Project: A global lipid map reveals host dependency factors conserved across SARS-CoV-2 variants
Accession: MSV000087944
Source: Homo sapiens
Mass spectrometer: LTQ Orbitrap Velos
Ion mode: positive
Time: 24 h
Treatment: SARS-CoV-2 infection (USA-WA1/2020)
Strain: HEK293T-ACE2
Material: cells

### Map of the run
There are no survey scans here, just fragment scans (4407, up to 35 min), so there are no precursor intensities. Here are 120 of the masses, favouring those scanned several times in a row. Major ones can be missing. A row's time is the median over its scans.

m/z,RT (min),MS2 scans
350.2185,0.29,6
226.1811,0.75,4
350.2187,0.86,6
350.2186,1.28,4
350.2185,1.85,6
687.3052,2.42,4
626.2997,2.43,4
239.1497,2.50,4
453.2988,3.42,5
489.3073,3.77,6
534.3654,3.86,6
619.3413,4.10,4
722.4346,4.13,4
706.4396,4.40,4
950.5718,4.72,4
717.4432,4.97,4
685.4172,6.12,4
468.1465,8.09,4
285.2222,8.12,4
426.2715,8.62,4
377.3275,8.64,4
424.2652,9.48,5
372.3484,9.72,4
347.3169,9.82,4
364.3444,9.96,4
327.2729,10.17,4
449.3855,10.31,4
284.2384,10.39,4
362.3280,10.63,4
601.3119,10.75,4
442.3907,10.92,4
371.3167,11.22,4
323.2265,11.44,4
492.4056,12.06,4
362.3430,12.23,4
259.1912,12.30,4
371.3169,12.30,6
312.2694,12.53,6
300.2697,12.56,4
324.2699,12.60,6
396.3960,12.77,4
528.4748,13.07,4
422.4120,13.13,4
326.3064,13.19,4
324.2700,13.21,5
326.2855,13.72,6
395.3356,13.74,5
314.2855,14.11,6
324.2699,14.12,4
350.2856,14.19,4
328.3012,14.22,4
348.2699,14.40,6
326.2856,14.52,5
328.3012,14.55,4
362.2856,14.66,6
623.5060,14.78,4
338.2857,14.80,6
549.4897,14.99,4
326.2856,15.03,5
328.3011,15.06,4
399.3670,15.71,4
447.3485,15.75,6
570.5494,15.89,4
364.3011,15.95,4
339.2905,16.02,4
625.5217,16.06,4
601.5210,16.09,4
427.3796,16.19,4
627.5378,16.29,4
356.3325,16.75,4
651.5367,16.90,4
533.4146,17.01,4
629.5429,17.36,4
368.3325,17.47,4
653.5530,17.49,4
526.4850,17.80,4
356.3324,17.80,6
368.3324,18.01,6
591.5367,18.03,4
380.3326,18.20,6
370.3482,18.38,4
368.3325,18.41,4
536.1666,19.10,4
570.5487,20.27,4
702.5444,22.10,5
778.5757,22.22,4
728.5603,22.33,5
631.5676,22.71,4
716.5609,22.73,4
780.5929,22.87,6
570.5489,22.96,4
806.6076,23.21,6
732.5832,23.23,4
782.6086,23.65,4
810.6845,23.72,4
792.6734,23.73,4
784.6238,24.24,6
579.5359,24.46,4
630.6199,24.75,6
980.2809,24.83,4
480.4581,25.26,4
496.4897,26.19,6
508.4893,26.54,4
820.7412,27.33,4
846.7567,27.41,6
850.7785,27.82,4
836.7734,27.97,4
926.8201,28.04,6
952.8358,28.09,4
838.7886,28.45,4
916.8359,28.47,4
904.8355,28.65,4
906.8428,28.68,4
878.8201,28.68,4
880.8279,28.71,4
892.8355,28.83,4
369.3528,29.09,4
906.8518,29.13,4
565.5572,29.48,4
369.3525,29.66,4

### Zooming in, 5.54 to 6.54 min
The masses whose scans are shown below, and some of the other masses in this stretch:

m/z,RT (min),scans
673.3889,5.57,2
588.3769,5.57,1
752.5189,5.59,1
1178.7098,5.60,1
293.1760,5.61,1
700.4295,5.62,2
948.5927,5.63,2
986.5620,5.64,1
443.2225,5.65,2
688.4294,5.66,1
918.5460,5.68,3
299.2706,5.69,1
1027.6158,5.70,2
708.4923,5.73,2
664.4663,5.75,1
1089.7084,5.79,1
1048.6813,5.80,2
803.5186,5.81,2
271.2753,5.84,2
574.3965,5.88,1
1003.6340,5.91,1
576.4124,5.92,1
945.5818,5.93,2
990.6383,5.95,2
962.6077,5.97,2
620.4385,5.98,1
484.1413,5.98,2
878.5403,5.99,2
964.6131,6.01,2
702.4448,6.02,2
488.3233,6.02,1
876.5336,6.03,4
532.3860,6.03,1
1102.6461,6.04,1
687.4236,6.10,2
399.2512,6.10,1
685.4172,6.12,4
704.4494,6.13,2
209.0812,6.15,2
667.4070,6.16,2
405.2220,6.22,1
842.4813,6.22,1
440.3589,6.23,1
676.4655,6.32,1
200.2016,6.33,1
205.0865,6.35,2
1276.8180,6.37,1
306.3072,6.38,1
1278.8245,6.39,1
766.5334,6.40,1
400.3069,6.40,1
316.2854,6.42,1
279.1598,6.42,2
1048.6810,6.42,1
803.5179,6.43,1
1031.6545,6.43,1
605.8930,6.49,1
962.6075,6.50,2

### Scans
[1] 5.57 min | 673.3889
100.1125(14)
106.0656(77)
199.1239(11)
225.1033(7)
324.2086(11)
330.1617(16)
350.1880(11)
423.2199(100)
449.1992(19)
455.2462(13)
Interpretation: Low-mass fragments fit 106.0656 C7H8N+, 100.1125 C6H14N+. Formula: undetermined. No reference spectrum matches.

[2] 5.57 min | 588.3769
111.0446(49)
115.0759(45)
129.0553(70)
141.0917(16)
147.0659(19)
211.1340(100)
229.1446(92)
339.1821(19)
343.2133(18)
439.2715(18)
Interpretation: Low-mass fragments fit 147.0659 C6H11O4+, 141.0917 C8H13O2+, 129.0553 C6H9O3+, 115.0759 C6H11O2+, 111.0446 C6H7O2+. Tentative formulas, best first: C30H54NO10+ 0.67. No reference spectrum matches.

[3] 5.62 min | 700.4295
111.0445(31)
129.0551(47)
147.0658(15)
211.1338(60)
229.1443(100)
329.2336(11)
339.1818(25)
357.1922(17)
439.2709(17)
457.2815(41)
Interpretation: Tentative formulas, best first: C36H62NO12+ 0.62. Top candidate: [M+NH4]+ of C36H58O12. If C36H62NO12+: assigned product ions: 457.2815 C24H41O8+, 229.1443 C12H21O4+, 211.1338 C12H19O3+, 129.0551 C6H9O3+. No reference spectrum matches.

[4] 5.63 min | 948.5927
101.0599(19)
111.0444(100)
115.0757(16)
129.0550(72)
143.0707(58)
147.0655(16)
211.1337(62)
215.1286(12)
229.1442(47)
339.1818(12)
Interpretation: Tentative composition C48H86NO17+. Confidence 0.70.

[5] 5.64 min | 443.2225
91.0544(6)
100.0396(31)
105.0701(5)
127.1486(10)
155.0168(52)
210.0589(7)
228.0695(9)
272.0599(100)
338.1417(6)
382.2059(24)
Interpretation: Low-mass fragments fit 127.1486 C9H19+, 105.0701 C8H9+, 100.0396 C4H6NO2+, 91.0544 C7H7+. Tentative formulas, best first: C21H35N2O6S+ 0.55. Top candidate: [M+H]+ of C21H34N2O6S. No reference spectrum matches.

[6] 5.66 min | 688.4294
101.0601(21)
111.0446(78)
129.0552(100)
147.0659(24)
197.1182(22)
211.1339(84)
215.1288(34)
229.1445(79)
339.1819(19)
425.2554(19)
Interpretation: Peaks explained: 229.1445 C12H21O4+, 215.1288 C11H19O4+, 211.1339 C12H19O3+, 147.0659 C6H11O4+, 129.0552 C6H9O3+, 111.0446 C6H7O2+. Likely formula C35H58O12 ([M+NH4]+, ion C35H62NO12+). Confidence 0.76.

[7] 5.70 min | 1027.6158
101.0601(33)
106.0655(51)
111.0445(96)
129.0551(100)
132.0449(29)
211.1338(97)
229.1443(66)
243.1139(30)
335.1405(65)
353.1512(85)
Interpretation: Low-mass fragments fit 129.0551 C6H9O3+, 111.0445 C6H7O2+, 106.0655 C7H8N+, 101.0601 C5H9O2+. Formula: undetermined. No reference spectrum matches.

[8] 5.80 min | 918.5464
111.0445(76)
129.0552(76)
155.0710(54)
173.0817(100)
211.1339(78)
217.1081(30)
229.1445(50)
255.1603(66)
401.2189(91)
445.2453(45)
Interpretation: Low-mass fragments fit 173.0817 C8H13O4+, 155.0710 C8H11O3+, 129.0552 C6H9O3+, 111.0445 C6H7O2+. Formula: undetermined. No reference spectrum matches.

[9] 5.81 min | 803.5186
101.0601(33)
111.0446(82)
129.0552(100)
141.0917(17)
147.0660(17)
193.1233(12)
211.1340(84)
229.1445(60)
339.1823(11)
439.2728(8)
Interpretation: Low-mass fragments fit 147.0660 C6H11O4+, 141.0917 C8H13O2+, 129.0552 C6H9O3+, 111.0446 C6H7O2+, 101.0601 C5H9O2+. Formula: undetermined. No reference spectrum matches.

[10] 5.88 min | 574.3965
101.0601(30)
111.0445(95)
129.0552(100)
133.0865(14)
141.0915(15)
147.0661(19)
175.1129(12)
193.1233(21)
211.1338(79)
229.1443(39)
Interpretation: Assigned ions: 129.0552 C6H9O3+, 111.0445 C6H7O2+. Likely formula C30H52O9 ([M+NH4]+, ion C30H56NO9+). Confidence 0.98.

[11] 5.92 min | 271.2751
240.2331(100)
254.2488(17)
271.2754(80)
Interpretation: Mass differences fit NH3 to 254.2488, CH5N to 240.2331. Likely formula C16H34N2O ([M+H]+, ion C16H35N2O+). Confidence 0.99.

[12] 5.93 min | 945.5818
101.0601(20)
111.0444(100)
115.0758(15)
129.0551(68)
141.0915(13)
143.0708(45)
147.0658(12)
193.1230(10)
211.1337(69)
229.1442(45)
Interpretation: Low-mass fragments fit 143.0708 C7H11O3+, 129.0551 C6H9O3+, 115.0758 C6H11O2+, 111.0444 C6H7O2+, 101.0601 C5H9O2+. Formula: undetermined. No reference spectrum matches.

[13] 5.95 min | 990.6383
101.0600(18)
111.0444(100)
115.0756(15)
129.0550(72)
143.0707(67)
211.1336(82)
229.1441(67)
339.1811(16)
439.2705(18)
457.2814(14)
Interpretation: Low-mass fragments fit 143.0707 C7H11O3+, 129.0550 C6H9O3+, 115.0756 C6H11O2+, 111.0444 C6H7O2+, 101.0600 C5H9O2+. Formula: undetermined. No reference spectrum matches.

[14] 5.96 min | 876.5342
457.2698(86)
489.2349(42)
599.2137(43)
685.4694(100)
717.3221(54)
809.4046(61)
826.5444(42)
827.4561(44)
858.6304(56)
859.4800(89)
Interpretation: Tentative composition C44H78NO16+. A better scan would help confirm this. Some main peaks are unassigned, so the spectrum may be mixed.

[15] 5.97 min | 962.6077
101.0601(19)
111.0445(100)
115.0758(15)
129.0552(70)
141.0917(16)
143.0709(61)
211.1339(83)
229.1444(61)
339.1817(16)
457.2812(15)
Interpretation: Low-mass fragments fit 143.0709 C7H11O3+, 141.0917 C8H13O2+, 129.0552 C6H9O3+, 111.0445 C6H7O2+, 101.0601 C5H9O2+. Formula: undetermined. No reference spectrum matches.

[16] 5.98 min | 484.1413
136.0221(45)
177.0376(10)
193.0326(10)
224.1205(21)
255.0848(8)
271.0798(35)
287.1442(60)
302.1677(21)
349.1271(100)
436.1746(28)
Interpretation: Tentative formulas, best first: C23H27NNaO7S+ 0.51. Top candidate: [M+Na]+ of C23H27NO7S. If C23H27NNaO7S+: assigned ions: 436.1746 C23H27NNaO6+, 136.0221 C7H6NS+. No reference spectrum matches.

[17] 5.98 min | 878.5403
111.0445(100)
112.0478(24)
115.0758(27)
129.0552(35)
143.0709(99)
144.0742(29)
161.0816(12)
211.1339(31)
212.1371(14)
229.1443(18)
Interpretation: Likely formula C44H74O16 ([M+NH4]+, ion C44H78NO16+). The selected precursor is its M+2 isotope peak. Confidence 0.80.

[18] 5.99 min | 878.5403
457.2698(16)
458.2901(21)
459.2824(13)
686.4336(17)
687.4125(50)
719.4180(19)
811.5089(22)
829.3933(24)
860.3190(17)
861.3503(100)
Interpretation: Tentative composition C44H78NO16+. The selected precursor is its M+2 isotope peak.

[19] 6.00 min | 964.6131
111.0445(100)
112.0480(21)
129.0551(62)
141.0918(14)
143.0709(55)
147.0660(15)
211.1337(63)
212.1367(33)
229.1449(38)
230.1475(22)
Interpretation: Low-mass fragments fit 147.0660 C6H11O4+, 143.0709 C7H11O3+, 141.0918 C8H13O2+, 129.0551 C6H9O3+, 111.0445 C6H7O2+. Formula: undetermined. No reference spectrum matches.

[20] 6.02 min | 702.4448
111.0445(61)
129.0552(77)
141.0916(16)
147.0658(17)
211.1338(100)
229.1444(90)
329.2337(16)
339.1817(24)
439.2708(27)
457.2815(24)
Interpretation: Fragment formulas: 457.2815 C24H41O8+, 439.2708 C24H39O7+, 229.1444 C12H21O4+, 211.1338 C12H19O3+, 129.0552 C6H9O3+, 111.0445 C6H7O2+. Likely formula C36H60O12 ([M+NH4]+, ion C36H64NO12+). Confidence 0.77.

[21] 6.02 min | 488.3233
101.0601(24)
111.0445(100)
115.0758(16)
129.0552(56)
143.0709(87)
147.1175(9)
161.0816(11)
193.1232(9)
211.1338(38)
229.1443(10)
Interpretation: Tentative composition C25H46NO8+. Confidence 0.78.

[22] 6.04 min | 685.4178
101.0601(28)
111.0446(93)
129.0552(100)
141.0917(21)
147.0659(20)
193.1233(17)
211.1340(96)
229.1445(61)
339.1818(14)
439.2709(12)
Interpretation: Tentative composition C36H61O12+. Confidence 0.77.
Possible structures for C36H60O12 [M+H]+ (probability):
O=C1CCCCC(=O)OCCCCCCOC(=O)CCCCC(=O)OCCCCCCOC(=O)CCCCC(=O)OCCCCCCO1 (in silico): 0.13
other: 0.87

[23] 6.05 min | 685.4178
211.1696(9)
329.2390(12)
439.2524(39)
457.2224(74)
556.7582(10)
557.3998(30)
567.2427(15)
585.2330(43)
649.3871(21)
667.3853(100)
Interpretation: Tentative composition C36H61O12+. A better scan would help confirm this. Some main peaks are unassigned, so the spectrum may be mixed.

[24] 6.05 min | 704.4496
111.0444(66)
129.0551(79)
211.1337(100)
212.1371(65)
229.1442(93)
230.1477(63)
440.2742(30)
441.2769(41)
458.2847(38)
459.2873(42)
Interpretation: Low-mass fragments fit 129.0551 C6H9O3+, 111.0444 C6H7O2+. Tentative formulas, best first: C36H63N3NaO9+ 0.09. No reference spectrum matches.

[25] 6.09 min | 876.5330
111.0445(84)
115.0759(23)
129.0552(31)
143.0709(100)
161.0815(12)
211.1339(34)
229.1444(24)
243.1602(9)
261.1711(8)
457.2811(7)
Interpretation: Likely formula C44H74O16 ([M+NH4]+, ion C44H78NO16+). Confidence 0.91.
Possible structures for C44H74O16 [M+NH4]+ (probability):
COC(=O)CCCCC(=O)OCCCCCCOC(=O)CCCCC(=O)OCCCCCCOC(=O)CCCCC(=O)OCCCCCCOC(=O)CCCCC(=O)OC (in silico): 0.12
other: 0.88

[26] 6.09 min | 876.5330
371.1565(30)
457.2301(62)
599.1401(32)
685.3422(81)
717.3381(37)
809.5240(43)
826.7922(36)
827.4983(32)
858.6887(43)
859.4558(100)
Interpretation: Tentative composition C44H78NO16+. A better scan would help confirm this. Some main peaks are unassigned, so the spectrum may be mixed.

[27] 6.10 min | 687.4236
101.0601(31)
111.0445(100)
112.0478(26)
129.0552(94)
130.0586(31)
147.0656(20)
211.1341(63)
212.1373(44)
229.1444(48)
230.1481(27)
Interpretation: Tentative composition C36H61O12+. The selected precursor is its M+2 isotope peak. Confidence 0.57.

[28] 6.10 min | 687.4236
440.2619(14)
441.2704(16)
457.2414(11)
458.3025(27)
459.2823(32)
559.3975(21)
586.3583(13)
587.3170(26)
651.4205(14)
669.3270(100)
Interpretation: Tentative composition C36H61O12+. The selected precursor is its M+2 isotope peak.

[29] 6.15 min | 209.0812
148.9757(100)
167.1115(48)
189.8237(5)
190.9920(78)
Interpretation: Tentative composition C11H13O4+. Some main peaks are unassigned, so the spectrum may be mixed.

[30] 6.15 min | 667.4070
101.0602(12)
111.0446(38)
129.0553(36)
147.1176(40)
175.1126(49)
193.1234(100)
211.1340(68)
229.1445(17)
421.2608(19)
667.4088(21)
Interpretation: Tentative composition C36H59O11+. Confidence 0.85.

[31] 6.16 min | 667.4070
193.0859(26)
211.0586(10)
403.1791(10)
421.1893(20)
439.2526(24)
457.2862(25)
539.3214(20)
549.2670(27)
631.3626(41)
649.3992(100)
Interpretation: Tentative composition C36H59O11+. A better scan would help confirm this.

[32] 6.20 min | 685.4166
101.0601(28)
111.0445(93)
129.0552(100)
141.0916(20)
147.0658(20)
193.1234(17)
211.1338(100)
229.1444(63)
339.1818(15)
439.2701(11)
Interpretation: Assigned ions: 211.1338 C12H19O3+, 129.0552 C6H9O3+, 111.0445 C6H7O2+. Tentative composition C36H61O12+. Confidence 0.77.
Possible structures for C36H60O12 [M+H]+ (probability):
O=C1CCCCC(=O)OCCCCCCOC(=O)CCCCC(=O)OCCCCCCOC(=O)CCCCC(=O)OCCCCCCO1 (in silico): 0.13
other: 0.87

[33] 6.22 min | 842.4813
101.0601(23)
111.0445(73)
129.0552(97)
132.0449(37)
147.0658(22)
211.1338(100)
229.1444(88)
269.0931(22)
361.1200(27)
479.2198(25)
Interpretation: Low-mass fragments fit 147.0658 C6H11O4+, 129.0552 C6H9O3+, 111.0445 C6H7O2+, 101.0601 C5H9O2+. Formula: undetermined. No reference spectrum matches.

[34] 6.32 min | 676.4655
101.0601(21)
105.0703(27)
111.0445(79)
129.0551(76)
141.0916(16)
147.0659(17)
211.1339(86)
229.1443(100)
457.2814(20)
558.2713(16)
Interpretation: Low-mass fragments fit 147.0659 C6H11O4+, 129.0551 C6H9O3+, 111.0445 C6H7O2+, 105.0703 C8H9+, 101.0601 C5H9O2+. Tentative formulas, best first: C35H66NO11+ 0.77. Top candidate: [M+NH4]+ of C35H62O11. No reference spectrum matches.

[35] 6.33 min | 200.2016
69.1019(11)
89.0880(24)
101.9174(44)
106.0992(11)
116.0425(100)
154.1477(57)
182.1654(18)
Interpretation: Tentative composition C12H26NO+. Some main peaks are unassigned, so the spectrum may be mixed.

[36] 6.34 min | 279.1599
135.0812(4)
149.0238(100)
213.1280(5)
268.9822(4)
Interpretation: Fragment formulas: 213.1280 C15H17O+, 149.0238 C8H5O3+. Likely formula C16H22O4 ([M+H]+, ion C16H23O4+). Confidence 0.89.
Possible structures for C16H22O4 [M+H]+ (probability):
Dibutyl phthalate, CCCCOC(=O)c1ccccc1C(=O)OCCCC: 0.23
Diisobutyl phthalate, CC(C)COC(=O)c1ccccc1C(=O)OCC(C)C: 0.08
Octyl hydrogen phthalate, CCCCCCCCOC(=O)c1ccccc1C(=O)O: 0.06
other: 0.63

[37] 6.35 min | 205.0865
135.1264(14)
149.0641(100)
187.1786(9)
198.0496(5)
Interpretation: Tentative composition C12H13O3+. Some main peaks are unassigned, so the spectrum may be mixed.

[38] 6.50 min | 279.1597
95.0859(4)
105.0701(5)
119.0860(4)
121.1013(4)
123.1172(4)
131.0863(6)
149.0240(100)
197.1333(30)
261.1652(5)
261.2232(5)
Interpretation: Likely formula C16H22O4 ([M+H]+, ion C16H23O4+). Confidence 0.99.
Possible structures for C16H22O4 [M+H]+ (probability):
Dibutyl phthalate, CCCCOC(=O)c1ccccc1C(=O)OCCCC: 0.26
other: 0.74

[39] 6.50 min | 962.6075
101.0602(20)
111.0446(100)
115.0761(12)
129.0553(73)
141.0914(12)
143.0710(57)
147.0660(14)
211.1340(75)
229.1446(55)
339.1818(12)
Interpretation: Low-mass fragments fit 147.0660 C6H11O4+, 143.0710 C7H11O3+, 129.0553 C6H9O3+, 111.0446 C6H7O2+, 101.0602 C5H9O2+. Formula: undetermined. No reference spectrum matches.

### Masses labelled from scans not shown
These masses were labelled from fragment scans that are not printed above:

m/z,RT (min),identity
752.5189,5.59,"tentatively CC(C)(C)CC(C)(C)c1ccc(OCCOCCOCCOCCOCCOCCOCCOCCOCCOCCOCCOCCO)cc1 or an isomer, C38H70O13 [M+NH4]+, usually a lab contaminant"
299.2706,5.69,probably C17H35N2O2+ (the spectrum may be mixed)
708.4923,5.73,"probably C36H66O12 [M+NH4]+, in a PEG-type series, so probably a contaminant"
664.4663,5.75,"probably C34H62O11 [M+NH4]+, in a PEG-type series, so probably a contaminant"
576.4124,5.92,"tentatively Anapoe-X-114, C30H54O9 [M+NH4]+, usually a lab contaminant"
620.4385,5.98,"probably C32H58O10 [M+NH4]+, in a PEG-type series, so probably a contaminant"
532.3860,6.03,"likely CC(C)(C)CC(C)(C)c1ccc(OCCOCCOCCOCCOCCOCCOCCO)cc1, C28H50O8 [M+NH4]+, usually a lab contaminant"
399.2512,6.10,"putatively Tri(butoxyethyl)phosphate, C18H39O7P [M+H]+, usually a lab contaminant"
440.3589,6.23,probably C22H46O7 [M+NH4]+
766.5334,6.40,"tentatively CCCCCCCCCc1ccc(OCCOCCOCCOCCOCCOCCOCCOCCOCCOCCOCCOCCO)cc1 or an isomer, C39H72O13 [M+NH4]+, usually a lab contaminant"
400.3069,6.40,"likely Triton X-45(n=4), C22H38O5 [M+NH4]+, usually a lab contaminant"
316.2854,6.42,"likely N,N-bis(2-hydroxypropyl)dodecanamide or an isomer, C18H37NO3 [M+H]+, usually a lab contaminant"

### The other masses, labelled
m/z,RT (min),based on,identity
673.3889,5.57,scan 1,unknown
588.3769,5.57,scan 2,unknown
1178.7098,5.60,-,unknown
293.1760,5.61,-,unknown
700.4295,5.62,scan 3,unknown
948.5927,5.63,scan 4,tentatively C48H86NO17+
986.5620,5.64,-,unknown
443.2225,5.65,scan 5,unknown
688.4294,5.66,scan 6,probably C35H58O12 [M+NH4]+
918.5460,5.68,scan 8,unknown
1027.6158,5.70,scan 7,unknown
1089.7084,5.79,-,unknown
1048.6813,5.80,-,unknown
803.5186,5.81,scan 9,unknown
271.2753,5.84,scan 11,probably C16H34N2O [M+H]+
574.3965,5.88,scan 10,probably C30H52O9 [M+NH4]+
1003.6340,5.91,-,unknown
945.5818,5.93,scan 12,unknown
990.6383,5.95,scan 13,unknown
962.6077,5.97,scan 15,unknown
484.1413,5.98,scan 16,unknown
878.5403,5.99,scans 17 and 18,perhaps an isotope peak of C44H78NO16+
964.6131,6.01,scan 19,unknown
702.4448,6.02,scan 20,probably C36H60O12 [M+NH4]+
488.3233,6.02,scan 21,tentatively C25H46NO8+
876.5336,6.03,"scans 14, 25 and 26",probably C44H74O16 [M+NH4]+
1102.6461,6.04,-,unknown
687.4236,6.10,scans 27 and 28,perhaps an isotope peak of C36H61O12+
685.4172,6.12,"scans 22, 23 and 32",tentatively C36H61O12+
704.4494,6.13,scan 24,unknown
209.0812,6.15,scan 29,tentatively C11H13O4+ (the spectrum may be mixed)
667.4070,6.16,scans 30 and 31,tentatively C36H59O11+
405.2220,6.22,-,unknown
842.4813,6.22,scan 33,unknown
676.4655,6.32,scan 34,unknown
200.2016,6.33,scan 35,tentatively C12H26NO+ (the spectrum may be mixed)
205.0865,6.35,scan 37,tentatively C12H13O3+ (the spectrum may be mixed)
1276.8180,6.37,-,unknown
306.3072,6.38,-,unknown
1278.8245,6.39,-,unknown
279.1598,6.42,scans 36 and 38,probably C16H22O4 [M+H]+
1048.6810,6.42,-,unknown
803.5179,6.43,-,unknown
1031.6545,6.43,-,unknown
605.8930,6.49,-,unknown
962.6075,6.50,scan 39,unknown